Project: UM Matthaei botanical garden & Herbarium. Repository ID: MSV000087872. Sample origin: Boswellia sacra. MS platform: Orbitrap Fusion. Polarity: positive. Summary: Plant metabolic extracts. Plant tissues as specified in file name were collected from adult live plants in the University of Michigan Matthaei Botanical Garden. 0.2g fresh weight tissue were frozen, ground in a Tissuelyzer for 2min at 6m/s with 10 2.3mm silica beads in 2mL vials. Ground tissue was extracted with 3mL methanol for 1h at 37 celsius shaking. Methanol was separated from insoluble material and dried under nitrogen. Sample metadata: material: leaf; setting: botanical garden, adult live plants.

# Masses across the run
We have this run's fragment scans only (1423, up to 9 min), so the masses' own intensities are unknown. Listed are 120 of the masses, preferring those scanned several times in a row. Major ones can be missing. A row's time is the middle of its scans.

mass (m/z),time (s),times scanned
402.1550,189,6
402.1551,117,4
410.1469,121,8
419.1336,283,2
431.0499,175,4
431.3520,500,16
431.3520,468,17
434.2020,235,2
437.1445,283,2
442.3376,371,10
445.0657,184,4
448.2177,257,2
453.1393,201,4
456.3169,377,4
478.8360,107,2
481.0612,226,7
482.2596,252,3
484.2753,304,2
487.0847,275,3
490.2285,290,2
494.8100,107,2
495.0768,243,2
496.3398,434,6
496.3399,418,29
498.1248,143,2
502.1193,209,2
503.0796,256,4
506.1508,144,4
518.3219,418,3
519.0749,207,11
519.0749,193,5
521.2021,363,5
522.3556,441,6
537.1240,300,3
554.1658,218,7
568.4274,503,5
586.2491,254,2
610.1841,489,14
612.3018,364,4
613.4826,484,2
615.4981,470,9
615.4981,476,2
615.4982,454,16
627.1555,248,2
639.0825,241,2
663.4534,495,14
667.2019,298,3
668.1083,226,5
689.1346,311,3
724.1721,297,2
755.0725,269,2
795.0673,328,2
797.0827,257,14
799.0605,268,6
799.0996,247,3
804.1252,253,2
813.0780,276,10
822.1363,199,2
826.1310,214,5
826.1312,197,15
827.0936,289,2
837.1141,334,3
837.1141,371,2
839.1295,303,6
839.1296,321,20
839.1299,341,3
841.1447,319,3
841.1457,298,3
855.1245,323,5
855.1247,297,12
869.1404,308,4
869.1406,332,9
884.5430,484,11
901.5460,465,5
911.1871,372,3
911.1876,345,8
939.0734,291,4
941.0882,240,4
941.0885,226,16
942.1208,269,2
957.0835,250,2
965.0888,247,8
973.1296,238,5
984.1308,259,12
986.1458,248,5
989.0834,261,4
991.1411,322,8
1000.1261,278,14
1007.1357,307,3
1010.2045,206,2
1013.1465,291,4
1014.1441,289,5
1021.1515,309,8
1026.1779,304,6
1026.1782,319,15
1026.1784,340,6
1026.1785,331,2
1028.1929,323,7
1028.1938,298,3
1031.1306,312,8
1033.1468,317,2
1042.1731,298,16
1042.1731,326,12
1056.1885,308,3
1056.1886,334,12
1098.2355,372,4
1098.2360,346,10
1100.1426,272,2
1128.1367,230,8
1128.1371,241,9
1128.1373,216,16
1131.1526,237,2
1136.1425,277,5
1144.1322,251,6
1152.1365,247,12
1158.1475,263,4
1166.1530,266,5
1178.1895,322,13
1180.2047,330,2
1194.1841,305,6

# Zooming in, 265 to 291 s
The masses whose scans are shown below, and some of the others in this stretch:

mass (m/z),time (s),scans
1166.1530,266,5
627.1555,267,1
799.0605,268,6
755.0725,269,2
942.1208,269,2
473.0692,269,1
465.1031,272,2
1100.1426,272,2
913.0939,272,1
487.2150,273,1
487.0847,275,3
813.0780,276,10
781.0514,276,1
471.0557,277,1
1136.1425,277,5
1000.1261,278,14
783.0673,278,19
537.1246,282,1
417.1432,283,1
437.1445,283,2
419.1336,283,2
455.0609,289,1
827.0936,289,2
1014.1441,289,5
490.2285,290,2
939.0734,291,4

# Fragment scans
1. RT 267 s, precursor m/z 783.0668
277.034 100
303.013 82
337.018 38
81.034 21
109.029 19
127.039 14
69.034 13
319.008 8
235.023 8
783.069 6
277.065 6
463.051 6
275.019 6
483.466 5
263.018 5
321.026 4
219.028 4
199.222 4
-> Likely formula C34H22O22 ([M+H]+, ion C34H23O22+).

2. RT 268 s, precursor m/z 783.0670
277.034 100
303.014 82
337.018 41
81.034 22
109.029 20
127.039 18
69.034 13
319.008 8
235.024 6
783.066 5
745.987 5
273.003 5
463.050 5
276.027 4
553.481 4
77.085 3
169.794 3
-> Likely formula C34H22O22 ([M+H]+, ion C34H23O22+).

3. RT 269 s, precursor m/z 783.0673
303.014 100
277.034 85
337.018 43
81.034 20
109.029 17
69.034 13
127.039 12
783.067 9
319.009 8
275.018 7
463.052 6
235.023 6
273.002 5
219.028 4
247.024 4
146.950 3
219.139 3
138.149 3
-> Assigned product ions: 337.018 C14H9O10+, 277.034 C13H9O7+, 81.034 C5H5O+. Likely formula C34H22O22 ([M+H]+, ion C34H23O22+). Class: Tannins.

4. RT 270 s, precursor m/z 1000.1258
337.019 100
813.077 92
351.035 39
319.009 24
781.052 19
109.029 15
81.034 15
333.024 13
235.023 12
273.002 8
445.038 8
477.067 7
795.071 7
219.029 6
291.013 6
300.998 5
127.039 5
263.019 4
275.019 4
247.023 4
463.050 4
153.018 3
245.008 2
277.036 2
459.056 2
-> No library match. Formula: undetermined. Fragments with one fitting formula: 109.029 C6H5O2+, 81.034 C5H5O+.

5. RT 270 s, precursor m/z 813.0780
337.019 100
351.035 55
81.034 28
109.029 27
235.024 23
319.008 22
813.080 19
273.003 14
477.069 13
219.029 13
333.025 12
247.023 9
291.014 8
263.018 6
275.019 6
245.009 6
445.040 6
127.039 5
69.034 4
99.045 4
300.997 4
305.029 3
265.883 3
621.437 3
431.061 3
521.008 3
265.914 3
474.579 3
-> Fragments: 351.035 C15H11O10+, 337.019 C14H9O10+. Best ion formula, uncertain: C35H25O23+.

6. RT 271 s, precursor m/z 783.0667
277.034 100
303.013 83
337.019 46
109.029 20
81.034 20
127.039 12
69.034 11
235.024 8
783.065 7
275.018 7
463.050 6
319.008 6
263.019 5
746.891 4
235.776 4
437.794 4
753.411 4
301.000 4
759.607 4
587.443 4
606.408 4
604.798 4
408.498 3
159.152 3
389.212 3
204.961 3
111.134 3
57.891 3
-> Likely formula C34H22O22 ([M+H]+, ion C34H23O22+).

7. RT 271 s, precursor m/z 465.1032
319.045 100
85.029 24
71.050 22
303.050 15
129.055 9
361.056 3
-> Myricitrin, C21H20O12, [M+H]+, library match (level 2). SMILES c1(-c2cc(O)c(O)c(O)c2)oc2cc(O)cc(O)c2c(=O)c1OC1OC(C)C(O)C(O)C1O Regioisomers cannot be ruled out by MS2.

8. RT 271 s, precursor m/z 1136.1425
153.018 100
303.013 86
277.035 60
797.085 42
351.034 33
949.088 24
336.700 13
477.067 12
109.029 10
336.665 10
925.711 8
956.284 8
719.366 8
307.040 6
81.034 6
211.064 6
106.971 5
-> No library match. Formula: undetermined. Fragments with one fitting formula: 109.029 C6H5O2+, 81.034 C5H5O+.

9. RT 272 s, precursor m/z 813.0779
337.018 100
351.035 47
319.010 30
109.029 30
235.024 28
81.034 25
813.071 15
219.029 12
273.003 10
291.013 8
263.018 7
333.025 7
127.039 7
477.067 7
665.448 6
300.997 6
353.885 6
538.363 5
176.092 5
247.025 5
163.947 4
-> Fragments: 351.035 C15H11O10+, 337.018 C14H9O10+, 109.029 C6H5O2+. Best ion formula, uncertain: C35H25O23+.

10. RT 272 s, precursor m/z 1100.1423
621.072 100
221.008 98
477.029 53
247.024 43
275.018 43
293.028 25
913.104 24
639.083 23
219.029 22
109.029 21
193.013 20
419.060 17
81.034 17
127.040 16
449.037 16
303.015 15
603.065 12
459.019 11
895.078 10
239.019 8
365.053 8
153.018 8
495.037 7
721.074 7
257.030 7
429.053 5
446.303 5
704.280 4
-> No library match. Formula: undetermined. Fragments with one fitting formula: 109.029 C6H5O2+, 81.034 C5H5O+.

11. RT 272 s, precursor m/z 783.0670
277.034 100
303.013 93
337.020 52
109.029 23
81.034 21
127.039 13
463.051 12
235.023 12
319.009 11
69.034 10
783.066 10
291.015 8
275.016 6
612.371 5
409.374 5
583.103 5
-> Likely formula C34H22O22 ([M+H]+, ion C34H23O22+).

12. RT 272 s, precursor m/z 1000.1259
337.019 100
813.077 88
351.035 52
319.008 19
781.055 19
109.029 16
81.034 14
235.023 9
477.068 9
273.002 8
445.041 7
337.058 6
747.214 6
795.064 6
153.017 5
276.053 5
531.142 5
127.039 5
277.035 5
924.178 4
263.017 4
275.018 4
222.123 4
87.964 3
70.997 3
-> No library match. Formula: undetermined. Fragments with one fitting formula: 109.029 C6H5O2+, 81.034 C5H5O+.

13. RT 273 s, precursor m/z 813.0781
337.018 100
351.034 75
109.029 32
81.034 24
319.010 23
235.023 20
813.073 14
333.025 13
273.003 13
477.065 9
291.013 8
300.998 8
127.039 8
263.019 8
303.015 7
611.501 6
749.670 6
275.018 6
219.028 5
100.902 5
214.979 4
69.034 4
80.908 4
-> Best ion formula, uncertain: C35H25O23+.

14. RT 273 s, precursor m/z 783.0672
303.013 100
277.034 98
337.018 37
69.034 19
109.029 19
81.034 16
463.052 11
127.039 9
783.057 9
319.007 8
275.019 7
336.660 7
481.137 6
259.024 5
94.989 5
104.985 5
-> Peaks explained: 463.052 C20H15O13+, 337.018 C14H9O10+, 277.034 C13H9O7+, 109.029 C6H5O2+, 81.034 C5H5O+, 69.034 C4H5O+. Composition C34H23O22+; not identified further.

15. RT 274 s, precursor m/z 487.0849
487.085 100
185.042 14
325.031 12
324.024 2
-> Appears at about the same time as scan 7, and the two masses fit one molecule, C21H20O12, as [M+H]+ there and [M+Na]+ here. Going by this scan only: Assigned product ions: 325.031 C15H10NaO7+, 185.042 C6H10NaO5+. Tentatively Hyperoside, O=c1c(OC2OC(CO)C(O)C(O)C2O)c(-c2ccc(O)c(O)c2)oc2cc(O)cc(O)c12 or a related isomer (C21H20O12, [M+Na]+).

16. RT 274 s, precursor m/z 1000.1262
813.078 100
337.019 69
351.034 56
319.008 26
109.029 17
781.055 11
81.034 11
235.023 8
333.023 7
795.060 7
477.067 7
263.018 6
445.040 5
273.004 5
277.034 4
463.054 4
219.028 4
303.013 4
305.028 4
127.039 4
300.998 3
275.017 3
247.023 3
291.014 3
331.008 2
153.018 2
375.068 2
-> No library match. Formula: undetermined. Fragments with one fitting formula: 109.029 C6H5O2+, 81.034 C5H5O+.

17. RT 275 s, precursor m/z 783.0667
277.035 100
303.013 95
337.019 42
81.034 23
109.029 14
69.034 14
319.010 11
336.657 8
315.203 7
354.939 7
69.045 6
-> Composition C34H23O22+; not identified further. Class: Tannins.

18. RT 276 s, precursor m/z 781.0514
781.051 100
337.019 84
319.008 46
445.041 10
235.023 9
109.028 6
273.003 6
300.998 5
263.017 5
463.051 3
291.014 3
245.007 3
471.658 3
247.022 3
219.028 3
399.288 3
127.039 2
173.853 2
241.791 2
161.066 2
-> Assigned product ions: 445.041 C20H13O12+, 337.019 C14H9O10+, 235.023 C11H7O6+, 109.028 C6H5O2+. Composition C34H21O22+; not identified further. Class: Tannins.

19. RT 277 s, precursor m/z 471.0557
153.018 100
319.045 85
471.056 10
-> Likely formula C22H14O12 ([M+H]+, ion C22H15O12+).
Candidates for C22H14O12 [M+H]+, with the chance of each: 0.35 O=C(Oc1c(-c2cc(O)c(O)c(O)c2)oc2cc(O)cc(O)c2c1=O)c1cc(O)c(O)c(O)c1; 0.65 other

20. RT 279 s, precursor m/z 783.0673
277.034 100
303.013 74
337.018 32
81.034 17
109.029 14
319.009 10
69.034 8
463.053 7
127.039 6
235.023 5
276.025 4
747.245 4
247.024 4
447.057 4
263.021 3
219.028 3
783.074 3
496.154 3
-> Composition C34H23O22+; not identified further. Class: Tannins.

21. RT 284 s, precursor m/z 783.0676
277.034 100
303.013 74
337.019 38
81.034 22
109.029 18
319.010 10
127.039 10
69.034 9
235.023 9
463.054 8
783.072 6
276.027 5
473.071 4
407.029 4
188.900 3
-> Assigned ions: 337.019 C14H9O10+, 277.034 C13H9O7+, 235.023 C11H7O6+, 109.029 C6H5O2+, 81.034 C5H5O+, 69.034 C4H5O+. Composition C34H23O22+; not identified further. Class: Tannins.

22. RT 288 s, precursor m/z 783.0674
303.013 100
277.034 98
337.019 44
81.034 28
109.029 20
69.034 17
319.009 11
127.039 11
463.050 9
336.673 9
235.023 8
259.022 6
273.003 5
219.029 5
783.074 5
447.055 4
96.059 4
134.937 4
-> Composition C34H23O22+; not identified further.

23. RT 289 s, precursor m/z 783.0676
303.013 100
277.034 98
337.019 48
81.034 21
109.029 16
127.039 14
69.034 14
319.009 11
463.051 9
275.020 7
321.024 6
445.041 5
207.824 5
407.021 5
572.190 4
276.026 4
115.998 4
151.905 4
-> Composition C34H23O22+; not identified further.

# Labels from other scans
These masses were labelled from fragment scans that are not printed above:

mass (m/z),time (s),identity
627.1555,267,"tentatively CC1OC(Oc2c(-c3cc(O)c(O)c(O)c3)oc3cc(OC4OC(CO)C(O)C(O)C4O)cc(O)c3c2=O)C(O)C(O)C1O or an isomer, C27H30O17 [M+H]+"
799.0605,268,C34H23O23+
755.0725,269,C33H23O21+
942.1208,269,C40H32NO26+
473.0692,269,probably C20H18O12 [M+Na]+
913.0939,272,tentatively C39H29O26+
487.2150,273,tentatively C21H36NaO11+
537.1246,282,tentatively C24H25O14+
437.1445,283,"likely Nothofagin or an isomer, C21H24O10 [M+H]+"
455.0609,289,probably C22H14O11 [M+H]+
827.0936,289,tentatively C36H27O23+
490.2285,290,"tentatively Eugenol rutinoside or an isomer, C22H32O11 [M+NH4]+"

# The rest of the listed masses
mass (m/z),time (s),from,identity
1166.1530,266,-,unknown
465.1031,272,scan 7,"putatively Myricitrin or an isomer, C21H20O12 [M+H]+"
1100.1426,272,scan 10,unknown
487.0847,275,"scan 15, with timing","tentatively Hyperoside or an isomer, C21H20O12 [M+Na]+, though it may just be [M+Na]+ of the molecule that gives 465.1031 (putatively Myricitrin or an isomer)"
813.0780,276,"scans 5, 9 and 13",tentatively C35H25O23+
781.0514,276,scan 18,C34H21O22+
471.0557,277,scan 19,probably C22H14O12 [M+H]+
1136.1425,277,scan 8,unknown
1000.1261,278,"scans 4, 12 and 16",unknown
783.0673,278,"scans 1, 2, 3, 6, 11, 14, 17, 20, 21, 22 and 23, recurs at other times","probably C34H22O22 [M+H]+ (perhaps background, or a peak's tail)"
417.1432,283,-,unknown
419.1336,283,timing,probably [M+H-H2O]+ of the molecule that gives 437.1445 (likely Nothofagin or an isomer)
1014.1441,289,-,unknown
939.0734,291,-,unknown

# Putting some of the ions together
- At 283 s, 2 masses probably come from one molecule, likely Nothofagin or an isomer (C21H24O10): 437.1445 [M+H]+ and 419.1336 [M+H-H2O]+.